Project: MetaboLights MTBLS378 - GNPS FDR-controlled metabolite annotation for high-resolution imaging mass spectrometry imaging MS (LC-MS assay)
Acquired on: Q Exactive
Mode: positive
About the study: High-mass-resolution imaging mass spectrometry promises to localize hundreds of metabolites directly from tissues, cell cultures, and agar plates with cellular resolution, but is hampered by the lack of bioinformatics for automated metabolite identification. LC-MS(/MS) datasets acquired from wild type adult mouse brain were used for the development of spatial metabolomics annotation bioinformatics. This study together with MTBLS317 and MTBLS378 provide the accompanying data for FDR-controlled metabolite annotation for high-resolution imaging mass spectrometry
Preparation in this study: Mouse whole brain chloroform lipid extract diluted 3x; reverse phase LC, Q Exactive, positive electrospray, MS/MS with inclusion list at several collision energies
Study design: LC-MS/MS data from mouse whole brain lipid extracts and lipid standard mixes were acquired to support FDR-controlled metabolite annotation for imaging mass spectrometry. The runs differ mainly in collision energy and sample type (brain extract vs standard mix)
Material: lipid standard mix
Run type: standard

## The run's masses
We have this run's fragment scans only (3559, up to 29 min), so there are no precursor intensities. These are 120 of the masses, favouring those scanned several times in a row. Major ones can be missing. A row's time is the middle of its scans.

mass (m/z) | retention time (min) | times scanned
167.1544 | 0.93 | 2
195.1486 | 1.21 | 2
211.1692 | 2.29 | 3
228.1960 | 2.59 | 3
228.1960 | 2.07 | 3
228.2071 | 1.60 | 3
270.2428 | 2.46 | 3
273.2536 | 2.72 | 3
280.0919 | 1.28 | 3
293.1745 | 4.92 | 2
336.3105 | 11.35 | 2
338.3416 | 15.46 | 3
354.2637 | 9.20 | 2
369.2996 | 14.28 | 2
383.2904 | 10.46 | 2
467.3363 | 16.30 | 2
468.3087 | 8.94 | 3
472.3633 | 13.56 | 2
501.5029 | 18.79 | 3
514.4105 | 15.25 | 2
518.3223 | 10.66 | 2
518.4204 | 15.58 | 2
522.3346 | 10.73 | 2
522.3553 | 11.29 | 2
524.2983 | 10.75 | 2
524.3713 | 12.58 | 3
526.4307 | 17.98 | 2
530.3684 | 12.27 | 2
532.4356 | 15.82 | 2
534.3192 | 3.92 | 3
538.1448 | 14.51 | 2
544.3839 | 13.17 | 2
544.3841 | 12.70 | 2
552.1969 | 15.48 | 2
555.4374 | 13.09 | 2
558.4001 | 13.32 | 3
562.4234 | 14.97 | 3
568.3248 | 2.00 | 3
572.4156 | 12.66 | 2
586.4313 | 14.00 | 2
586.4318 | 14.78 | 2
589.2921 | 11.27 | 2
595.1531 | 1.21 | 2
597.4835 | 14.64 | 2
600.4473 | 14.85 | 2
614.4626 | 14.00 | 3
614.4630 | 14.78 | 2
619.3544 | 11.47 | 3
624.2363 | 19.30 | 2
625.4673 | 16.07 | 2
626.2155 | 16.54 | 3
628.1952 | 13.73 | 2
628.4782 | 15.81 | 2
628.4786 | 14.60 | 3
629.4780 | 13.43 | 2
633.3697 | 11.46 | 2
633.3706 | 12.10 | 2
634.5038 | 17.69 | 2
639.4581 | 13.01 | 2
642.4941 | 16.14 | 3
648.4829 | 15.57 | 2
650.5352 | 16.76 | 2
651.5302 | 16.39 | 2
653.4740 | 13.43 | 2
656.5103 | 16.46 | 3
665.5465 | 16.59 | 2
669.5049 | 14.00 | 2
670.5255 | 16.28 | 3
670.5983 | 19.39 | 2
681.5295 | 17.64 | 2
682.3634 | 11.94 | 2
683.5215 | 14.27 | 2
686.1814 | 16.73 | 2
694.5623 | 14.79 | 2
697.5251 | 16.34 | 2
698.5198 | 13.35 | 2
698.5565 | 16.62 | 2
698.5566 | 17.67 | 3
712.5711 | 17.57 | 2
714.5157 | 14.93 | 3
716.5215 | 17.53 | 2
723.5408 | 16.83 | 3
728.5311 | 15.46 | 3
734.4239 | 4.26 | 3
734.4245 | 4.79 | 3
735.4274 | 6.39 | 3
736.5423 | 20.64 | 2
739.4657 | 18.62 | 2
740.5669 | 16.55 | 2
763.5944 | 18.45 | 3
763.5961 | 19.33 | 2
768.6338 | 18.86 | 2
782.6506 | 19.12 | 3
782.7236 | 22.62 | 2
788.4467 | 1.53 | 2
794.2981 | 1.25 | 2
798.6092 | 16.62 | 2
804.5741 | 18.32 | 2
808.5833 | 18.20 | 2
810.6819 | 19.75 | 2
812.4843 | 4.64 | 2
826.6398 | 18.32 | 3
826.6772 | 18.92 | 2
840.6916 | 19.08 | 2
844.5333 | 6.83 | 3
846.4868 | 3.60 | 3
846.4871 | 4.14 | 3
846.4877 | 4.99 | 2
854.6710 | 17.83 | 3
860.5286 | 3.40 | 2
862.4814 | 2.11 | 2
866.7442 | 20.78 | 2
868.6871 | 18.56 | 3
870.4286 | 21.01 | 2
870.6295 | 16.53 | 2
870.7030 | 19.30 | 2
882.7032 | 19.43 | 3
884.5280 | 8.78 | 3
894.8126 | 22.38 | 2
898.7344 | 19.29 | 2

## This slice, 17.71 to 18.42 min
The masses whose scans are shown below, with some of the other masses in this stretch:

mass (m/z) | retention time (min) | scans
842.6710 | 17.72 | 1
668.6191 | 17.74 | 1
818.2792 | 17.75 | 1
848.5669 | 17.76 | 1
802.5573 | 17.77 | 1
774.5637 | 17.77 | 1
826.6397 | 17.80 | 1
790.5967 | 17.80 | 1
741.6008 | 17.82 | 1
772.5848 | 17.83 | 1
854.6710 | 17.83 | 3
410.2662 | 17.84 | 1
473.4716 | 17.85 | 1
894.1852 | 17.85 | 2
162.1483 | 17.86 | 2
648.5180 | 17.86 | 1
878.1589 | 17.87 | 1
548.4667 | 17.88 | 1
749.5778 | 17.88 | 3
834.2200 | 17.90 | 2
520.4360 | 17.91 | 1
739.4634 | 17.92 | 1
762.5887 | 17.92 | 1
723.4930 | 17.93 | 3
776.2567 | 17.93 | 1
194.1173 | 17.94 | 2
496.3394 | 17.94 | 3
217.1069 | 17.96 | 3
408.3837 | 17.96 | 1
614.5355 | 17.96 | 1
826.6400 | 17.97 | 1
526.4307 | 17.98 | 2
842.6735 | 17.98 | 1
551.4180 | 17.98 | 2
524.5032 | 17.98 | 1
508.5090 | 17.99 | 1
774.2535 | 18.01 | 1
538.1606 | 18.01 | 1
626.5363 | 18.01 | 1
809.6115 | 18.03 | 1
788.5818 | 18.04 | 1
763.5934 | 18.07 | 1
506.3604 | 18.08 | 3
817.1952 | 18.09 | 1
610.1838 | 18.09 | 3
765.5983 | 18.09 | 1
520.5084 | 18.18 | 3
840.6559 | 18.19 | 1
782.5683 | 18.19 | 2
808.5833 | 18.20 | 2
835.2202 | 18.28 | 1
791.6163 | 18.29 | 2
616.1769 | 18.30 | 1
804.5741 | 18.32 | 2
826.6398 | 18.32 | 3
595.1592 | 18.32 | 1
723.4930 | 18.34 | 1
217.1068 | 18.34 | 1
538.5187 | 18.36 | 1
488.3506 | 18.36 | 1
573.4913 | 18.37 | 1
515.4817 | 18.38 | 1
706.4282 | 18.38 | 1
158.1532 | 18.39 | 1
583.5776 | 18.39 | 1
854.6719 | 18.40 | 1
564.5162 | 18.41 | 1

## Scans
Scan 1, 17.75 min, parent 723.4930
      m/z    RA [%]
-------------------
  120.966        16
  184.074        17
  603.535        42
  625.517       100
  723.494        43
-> Ion C39H73NaO8P+, likely [M+Na]+ of C39H73O8P; structure open. Class: Glycerophospholipids.
Fragment ions:
- 603.535 C37H72NaO4+
- 625.517 C39H70NaO4+ (loss of H3PO4)
- 723.494 C39H73NaO8P+ (precursor)

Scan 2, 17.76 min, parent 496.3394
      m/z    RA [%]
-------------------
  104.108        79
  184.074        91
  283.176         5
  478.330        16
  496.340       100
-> Fragments are those of a lysophosphatidylcholine. Mass fits LPC 16:0, C24H50NO7P, as [M+H]+.
Fragment ions:
- 104.108 C5H14NO+
- 478.330 C24H49NO6P+ (loss of H2O)
- 496.340 C24H51NO7P+ (precursor)

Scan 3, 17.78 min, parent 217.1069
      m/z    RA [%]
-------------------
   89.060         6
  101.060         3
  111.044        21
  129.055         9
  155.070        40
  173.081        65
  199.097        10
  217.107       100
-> Composition C10H17O5+; not identified further. This scan alone may not settle the call.
Fragment ions:
- 89.060 C4H9O2+
- 101.060 C5H9O2+
- 111.044 C6H7O2+
- 129.055 C6H9O3+ (loss of C4H8O2)
- 155.070 C8H11O3+ (loss of C2H6O2)
- 173.081 C8H13O4+ (loss of C2H4O)
- 199.097 C10H15O4+ (loss of H2O)
- 217.107 C10H17O5+ (precursor)

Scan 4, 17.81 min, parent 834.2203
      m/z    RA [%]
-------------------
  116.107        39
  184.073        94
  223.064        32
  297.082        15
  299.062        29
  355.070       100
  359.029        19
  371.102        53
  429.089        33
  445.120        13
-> Likely siloxane background ion. This scan alone may not settle the call.

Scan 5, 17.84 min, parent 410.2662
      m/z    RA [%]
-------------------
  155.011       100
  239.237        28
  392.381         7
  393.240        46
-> Best ion formula, uncertain: C19H41NO6P+. Another ion of the same compound would help confirm this.
Fragment ions:
- 155.011 C3H8O5P+
- 239.237 C16H31O+
- 393.240 C19H38O6P+ (loss of NH3)

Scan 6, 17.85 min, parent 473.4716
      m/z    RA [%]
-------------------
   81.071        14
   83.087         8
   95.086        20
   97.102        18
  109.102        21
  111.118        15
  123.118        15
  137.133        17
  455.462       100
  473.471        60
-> Best ion formula, uncertain: C33H61O+.
Fragment ions:
- 81.071 C6H9+
- 83.087 C6H11+
- 95.086 C7H11+
- 97.102 C7H13+
- 109.102 C8H13+
- 111.118 C8H15+
- 123.118 C9H15+
- 137.133 C10H17+
- 455.462 C33H59+ (loss of H2O)
- 473.471 C33H61O+ (precursor)

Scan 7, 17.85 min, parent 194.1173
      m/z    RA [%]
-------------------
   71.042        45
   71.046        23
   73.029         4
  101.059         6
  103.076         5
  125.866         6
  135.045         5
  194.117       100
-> Best ion formula, uncertain: C11H16NO2+.

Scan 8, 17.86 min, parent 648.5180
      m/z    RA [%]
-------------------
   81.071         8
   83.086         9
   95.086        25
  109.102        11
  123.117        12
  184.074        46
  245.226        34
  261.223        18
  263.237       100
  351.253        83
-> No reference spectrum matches. Formula candidates: C39H70NO6+, score 0.31; C37H71NNaO6+, score 0.09. Fragments with one fitting formula: 123.117 C9H15+, 109.102 C8H13+, 95.086 C7H11+, 81.071 C6H9+.

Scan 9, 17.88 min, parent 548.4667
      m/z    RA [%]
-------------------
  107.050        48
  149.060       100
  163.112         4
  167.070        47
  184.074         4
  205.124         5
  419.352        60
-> Formula only (level 4): ion C34H62NO4+; adduct uncertain.
Fragment ions:
- 107.050 C7H7O+
- 149.060 C9H9O2+
- 163.112 C11H15O+
- 167.070 C9H11O3+
- 205.124 C13H17O2+
- 419.352 C27H47O3+

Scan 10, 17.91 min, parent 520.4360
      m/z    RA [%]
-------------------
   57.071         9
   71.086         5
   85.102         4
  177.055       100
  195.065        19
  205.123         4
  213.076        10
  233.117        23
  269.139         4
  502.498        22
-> Ion C32H58NO4+, likely [M+NH4]+ of C32H54O4; structure open.
Fragment ions:
- 57.071 C4H9+
- 71.086 C5H11+
- 85.102 C6H13+
- 177.055 C10H9O3+
- 195.065 C10H11O4+
- 205.123 C13H17O2+
- 233.117 C14H17O3+

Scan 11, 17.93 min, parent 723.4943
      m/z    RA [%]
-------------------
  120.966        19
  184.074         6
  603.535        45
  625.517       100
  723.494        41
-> Ion C39H73NaO8P+, likely [M+Na]+ of C39H73O8P; structure open. Class: Glycerophospholipids.
Fragment ions:
- 603.535 C37H72NaO4+
- 625.517 C39H70NaO4+ (loss of H3PO4)
- 723.494 C39H73NaO8P+ (precursor)

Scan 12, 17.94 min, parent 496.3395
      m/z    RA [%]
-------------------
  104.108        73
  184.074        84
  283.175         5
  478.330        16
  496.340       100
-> Level 3: LPC 16:0 | C24H50NO7P | [M+H]+.
Fragment ions:
- 104.108 C5H14NO+
- 478.330 C24H49NO6P+ (loss of H2O)
- 496.340 C24H51NO7P+ (precursor)

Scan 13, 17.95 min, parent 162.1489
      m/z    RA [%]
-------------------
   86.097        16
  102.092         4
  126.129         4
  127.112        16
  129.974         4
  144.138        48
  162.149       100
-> Composition C8H20NO2+; not identified further.
Fragment ions:
- 86.097 C5H12N+ (loss of C3H8O2)
- 102.092 C5H12NO+ (loss of C3H8O)
- 126.129 C8H16N+ (loss of 2 H2O)
- 127.112 C8H15O+ (loss of H2O + NH3)
- 144.138 C8H18NO+ (loss of H2O)
- 162.149 C8H20NO2+ (precursor)

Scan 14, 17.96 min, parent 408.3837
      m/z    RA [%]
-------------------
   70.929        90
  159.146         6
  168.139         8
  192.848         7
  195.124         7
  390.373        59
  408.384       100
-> Composition C26H50NO2+; not identified further. This scan alone may not settle the call.

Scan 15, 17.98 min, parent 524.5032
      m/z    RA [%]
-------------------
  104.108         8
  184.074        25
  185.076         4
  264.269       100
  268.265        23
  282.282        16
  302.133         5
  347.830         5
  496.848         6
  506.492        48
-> ceramide; Cer 18:1;O2/15:0; C33H65NO3; [M+H]+.
Fragment ions:
- 264.269 C18H34N+
- 268.265 C17H34NO+

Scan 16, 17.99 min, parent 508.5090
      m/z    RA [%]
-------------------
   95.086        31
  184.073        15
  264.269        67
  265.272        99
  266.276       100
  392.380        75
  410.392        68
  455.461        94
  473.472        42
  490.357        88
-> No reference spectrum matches. Formula: undetermined. Precursor loses H2O + NH3 to 473.472. Fragments with one fitting formula: 95.086 C7H11+.

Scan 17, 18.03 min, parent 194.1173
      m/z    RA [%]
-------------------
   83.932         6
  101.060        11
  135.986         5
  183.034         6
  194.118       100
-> Best ion formula, uncertain: C11H16NO2+.

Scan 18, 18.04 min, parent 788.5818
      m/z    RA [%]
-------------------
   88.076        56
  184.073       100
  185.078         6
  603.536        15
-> Ion C43H83NO9P+, likely [M+H]+ of C43H82NO9P; structure open. Class: Glycerophospholipids.
Fragment ions:
- 88.076 C4H10NO+
- 603.536 C39H71O4+

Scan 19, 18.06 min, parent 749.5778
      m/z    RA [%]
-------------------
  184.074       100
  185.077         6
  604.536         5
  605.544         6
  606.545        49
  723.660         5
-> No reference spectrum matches. Formula candidates: C40H82N2O8P+, score 0.12.

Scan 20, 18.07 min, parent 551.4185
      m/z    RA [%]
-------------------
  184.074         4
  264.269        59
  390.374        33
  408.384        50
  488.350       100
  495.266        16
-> Best ion formula, uncertain: C28H60N2O6P+.
Candidates for C28H56NO6P [M+NH4]+, with the chance of each:
- CCCCCCCCCCCCCC=CC(O)C(COP(=O)(O)OCC)NC(=O)CCCCCCC (in silico): 0.09
- none of these: 0.91
Fragment ions:
- 264.269 C18H34N+
- 390.374 C26H48NO+
- 408.384 C26H50NO2+
- 488.350 C26H51NO5P+

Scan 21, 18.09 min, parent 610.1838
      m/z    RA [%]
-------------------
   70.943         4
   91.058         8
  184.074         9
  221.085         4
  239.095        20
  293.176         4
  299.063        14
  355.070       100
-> Likely siloxane background ion.

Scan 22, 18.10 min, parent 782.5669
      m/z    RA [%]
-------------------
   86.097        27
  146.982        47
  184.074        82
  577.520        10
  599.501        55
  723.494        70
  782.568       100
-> Composition C42H82NNaO8P+; not identified further. Class: Glycerophospholipids.
Fragment ions:
- 86.097 C5H12N+
- 146.982 C2H5NaO4P+
- 599.501 C37H68NaO4+
- 723.494 C39H73NaO8P+ (loss of C3H9N)
- 782.568 C42H82NNaO8P+ (precursor)

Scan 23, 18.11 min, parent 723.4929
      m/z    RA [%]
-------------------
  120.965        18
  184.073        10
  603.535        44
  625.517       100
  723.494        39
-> Ion C39H73NaO8P+, likely [M+Na]+ of C39H73O8P; structure open. Class: Glycerophospholipids.
Fragment ions:
- 603.535 C37H72NaO4+
- 625.517 C39H70NaO4+ (loss of H3PO4)
- 723.494 C39H73NaO8P+ (precursor)

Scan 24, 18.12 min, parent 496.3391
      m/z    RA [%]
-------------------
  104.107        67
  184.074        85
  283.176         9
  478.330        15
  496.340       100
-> Level 3: LPC 16:0 | C24H50NO7P | [M+H]+. The spectrum gives chain length, not branching or attachment site.
Fragment ions:
- 104.107 C5H14NO+
- 478.330 C24H49NO6P+ (loss of H2O)
- 496.340 C24H51NO7P+ (precursor)

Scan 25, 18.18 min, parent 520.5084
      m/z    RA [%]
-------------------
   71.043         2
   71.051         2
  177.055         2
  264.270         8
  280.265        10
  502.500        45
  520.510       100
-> Composition C34H66NO2+; not identified further.
Fragment ions:
- 264.270 C18H34N+
- 280.265 C18H34NO+
- 502.500 C34H64NO+ (loss of H2O)
- 520.510 C34H66NO2+ (precursor)

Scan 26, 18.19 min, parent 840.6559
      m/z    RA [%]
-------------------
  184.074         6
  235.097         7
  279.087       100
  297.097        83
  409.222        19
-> Ion C48H90NO10+, likely [M+NH4]+ of C48H86O10; structure open.
Fragment ions:
- 235.097 C13H15O4+
- 279.087 C14H15O6+
- 297.097 C14H17O7+
- 409.222 C22H33O7+

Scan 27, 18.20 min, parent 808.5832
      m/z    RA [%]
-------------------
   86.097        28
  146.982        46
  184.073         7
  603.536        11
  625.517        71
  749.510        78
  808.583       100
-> Ion C44H84NNaO8P+, likely [M+Na]+ of C44H84NO8P; structure open. Class: Glycerophospholipids.
Fragment ions:
- 86.097 C5H12N+
- 146.982 C2H5NaO4P+
- 603.536 C39H71O4+
- 749.510 C41H75NaO8P+ (loss of C3H9N)
- 808.583 C44H84NNaO8P+ (precursor)

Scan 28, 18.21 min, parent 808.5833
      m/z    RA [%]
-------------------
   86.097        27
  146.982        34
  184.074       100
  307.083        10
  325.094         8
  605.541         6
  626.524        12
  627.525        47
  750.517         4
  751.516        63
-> Best ion formula, uncertain: C44H84NNaO8P+. Class: Glycerophospholipids.
Fragment ions:
- 86.097 C5H12N+
- 146.982 C2H5NaO4P+
- 626.524 C35H74NNaO4P+
- 751.516 C40H75NNaO8P+•

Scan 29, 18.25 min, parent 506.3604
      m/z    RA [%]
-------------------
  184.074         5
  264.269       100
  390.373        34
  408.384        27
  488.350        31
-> Likely the lipid CerP 26:1;O2 (C26H52NO6P, [M+H]+).
Fragment ions:
- 264.269 C18H34N+
- 408.384 C26H50NO2+ (loss of H3PO4)
- 488.350 C26H51NO5P+ (loss of H2O)

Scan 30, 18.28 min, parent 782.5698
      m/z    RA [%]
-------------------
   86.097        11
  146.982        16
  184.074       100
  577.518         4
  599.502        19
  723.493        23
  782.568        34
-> Composition C42H82NNaO8P+; not identified further. Class: Glycerophospholipids.
Fragment ions:
- 86.097 C5H12N+
- 146.982 C2H5NaO4P+
- 577.518 C35H70NaO4+
- 599.502 C37H68NaO4+
- 723.493 C39H73NaO8P+ (loss of C3H9N)
- 782.568 C42H82NNaO8P+ (precursor)

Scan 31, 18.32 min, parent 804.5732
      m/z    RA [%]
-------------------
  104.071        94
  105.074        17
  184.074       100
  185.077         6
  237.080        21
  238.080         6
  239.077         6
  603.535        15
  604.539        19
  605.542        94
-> Ion C43H83NO10P+, likely [M+H]+ of C43H82NO10P; structure open. Class: Glycerophospholipids. This scan alone may not settle the call.
Fragment ions:
- 104.071 C4H10NO2+
- 237.080 C15H11NO2+•
- 603.535 C39H71O4+

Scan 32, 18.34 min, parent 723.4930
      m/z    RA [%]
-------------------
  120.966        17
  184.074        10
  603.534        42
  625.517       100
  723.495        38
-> Ion C39H73NaO8P+, likely [M+Na]+ of C39H73O8P; structure open. Class: Glycerophospholipids.
Fragment ions:
- 603.534 C37H72NaO4+
- 625.517 C39H70NaO4+ (loss of H3PO4)
- 723.495 C39H73NaO8P+ (precursor)

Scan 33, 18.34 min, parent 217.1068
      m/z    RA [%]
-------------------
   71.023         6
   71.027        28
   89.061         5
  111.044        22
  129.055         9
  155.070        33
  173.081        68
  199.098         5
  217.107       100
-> Tentatively Lactone G (AA-DEG), O=C1CCCCC(=O)OCCOCCO1 (C10H16O5, [M+H]+). This scan alone may not settle the call.
Candidates for C10H16O5 [M+H]+, with the chance of each:
- Lactone G (AA-DEG), O=C1CCCCC(=O)OCCOCCO1: 0.57
- none of these: 0.43
Fragment ions:
- 89.061 C4H9O2+
- 111.044 C6H7O2+
- 129.055 C6H9O3+ (loss of C4H8O2)
- 155.070 C8H11O3+ (loss of C2H6O2)
- 173.081 C8H13O4+ (loss of C2H4O)
- 199.098 C10H15O4+ (loss of H2O)
- 217.107 C10H17O5+ (precursor)

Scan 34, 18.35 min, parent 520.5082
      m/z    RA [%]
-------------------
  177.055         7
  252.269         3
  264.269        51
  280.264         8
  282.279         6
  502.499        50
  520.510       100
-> Composition C34H66NO2+; not identified further. Class: Sphingolipids.
Fragment ions:
- 252.269 C17H34N+
- 264.269 C18H34N+
- 280.264 C18H34NO+
- 282.279 C18H36NO+
- 502.499 C34H64NO+ (loss of H2O)
- 520.510 C34H66NO2+ (precursor)

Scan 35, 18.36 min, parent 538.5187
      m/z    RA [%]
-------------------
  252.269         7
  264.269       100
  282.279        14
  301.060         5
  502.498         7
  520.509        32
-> [M+H]+ of Cer 18:1;O2/16:0, C34H67NO3 (rule-based lipid annotation).
Fragment ions:
- 252.269 C17H34N+
- 264.269 C18H34N+
- 282.279 C18H36NO+
- 502.498 C34H64NO+ (loss of 2 H2O)
- 520.509 C34H66NO2+ (loss of H2O)

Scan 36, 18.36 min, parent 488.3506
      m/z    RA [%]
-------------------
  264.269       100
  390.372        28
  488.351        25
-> Likely the lipid CerP 26:1;O2 (C26H52NO6P, [M+H-H2O]+).
Fragment ions:
- 264.269 C18H34N+
- 488.351 C26H51NO5P+ (precursor)

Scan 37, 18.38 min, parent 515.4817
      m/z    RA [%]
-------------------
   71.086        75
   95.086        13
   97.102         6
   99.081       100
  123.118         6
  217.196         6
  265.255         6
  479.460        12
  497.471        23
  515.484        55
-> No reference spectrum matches. Formula: undetermined. Precursor loses H2O to 497.471, 2 H2O to 479.460. Fragments with one fitting formula: 123.118 C9H15+, 99.081 C6H11O+, 97.102 C7H13+, 95.086 C7H11+.

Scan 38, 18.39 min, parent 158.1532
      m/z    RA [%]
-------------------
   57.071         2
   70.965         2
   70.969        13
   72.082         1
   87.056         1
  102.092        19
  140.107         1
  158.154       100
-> Ion C9H20NO+, likely [M+H]+ of C9H19NO; structure open.
Fragment ions:
- 57.071 C4H9+
- 72.082 C4H10N+ (loss of C5H10O)
- 102.092 C5H12NO+ (loss of C4H8)
- 158.154 C9H20NO+ (precursor)

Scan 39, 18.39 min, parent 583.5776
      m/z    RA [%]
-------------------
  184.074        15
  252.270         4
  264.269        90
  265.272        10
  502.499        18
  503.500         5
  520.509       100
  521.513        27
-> Ion C36H75N2O3+, likely [M+NH4]+ of C36H71NO3; structure open. Class: Sphingolipids.
Fragment ions:
- 252.270 C17H34N+
- 264.269 C18H34N+
- 502.499 C34H64NO+
- 520.509 C34H66NO2+

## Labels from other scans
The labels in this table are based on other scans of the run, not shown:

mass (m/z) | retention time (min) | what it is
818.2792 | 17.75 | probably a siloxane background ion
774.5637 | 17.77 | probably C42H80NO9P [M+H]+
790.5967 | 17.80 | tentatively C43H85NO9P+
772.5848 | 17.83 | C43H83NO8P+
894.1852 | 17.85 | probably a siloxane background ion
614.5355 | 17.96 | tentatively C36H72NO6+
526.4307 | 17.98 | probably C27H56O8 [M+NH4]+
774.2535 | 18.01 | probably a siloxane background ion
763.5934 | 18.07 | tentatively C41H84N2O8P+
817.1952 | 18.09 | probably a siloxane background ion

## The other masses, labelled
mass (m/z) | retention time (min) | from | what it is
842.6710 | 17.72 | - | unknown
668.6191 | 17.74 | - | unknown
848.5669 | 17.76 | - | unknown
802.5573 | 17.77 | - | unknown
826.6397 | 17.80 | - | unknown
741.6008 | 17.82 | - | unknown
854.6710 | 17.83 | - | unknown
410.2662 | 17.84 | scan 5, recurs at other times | tentatively C19H41NO6P+ (perhaps background, or a peak's tail)
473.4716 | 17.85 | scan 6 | tentatively C33H61O+
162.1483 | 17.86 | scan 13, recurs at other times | C8H20NO2+ (perhaps background, or a peak's tail)
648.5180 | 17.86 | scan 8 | unknown
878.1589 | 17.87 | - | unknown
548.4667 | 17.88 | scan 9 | C34H62NO4+
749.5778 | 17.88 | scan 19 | unknown
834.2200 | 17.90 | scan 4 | probably a siloxane background ion
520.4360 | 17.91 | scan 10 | probably C32H54O4 [M+NH4]+
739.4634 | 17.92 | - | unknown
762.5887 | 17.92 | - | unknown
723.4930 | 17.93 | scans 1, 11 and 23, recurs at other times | probably C39H73O8P [M+Na]+ (perhaps background, or a peak's tail)
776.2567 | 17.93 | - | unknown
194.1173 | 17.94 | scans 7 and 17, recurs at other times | tentatively C11H16NO2+ (perhaps background, or a peak's tail)
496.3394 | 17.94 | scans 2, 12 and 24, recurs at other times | LPC 16:0, C24H50NO7P [M+H]+ (perhaps background, or a peak's tail)
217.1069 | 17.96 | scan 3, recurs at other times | probably C10H17O5+ (perhaps background, or a peak's tail)
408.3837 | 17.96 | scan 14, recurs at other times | probably C26H50NO2+ (perhaps background, or a peak's tail)
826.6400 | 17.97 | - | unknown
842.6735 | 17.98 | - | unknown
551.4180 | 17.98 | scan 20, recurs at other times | tentatively C28H60N2O6P+ (perhaps background, or a peak's tail)
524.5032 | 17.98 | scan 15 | Cer 18:1;O2/15:0, C33H65NO3 [M+H]+
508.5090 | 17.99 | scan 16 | unknown
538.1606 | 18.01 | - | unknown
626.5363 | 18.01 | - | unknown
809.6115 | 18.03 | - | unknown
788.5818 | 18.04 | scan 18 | probably C43H82NO9P [M+H]+
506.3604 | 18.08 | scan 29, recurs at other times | likely CerP 26:1;O2, C26H52NO6P [M+H]+, often an added standard (perhaps background, or a peak's tail)
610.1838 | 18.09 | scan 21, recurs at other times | probably a siloxane background ion (perhaps background, or a peak's tail)
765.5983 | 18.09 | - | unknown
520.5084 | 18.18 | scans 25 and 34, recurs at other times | C34H66NO2+ (perhaps background, or a peak's tail)
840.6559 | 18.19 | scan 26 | probably C48H86O10 [M+NH4]+
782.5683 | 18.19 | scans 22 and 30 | C42H82NNaO8P+
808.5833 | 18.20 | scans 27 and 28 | probably C44H84NO8P [M+Na]+
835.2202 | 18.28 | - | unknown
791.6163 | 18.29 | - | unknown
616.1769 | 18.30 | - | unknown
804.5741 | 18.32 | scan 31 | probably C43H82NO10P [M+H]+
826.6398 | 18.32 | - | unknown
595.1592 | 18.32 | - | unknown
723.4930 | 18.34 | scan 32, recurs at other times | probably C39H73O8P [M+Na]+ (perhaps background, or a peak's tail)
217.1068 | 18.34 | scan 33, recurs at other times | tentatively Lactone G (AA-DEG), C10H16O5 [M+H]+, usually a lab contaminant (perhaps background, or a peak's tail)
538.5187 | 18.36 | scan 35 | Cer 18:1;O2/16:0, C34H67NO3 [M+H]+
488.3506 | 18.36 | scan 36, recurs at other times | likely CerP 26:1;O2, C26H52NO6P [M+H-H2O]+, often an added standard (perhaps background, or a peak's tail)
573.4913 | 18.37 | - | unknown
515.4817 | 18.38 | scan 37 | unknown
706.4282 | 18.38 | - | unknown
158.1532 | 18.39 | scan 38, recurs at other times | probably C9H19NO [M+H]+ (perhaps background, or a peak's tail)
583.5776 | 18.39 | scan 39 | probably C36H71NO3 [M+NH4]+
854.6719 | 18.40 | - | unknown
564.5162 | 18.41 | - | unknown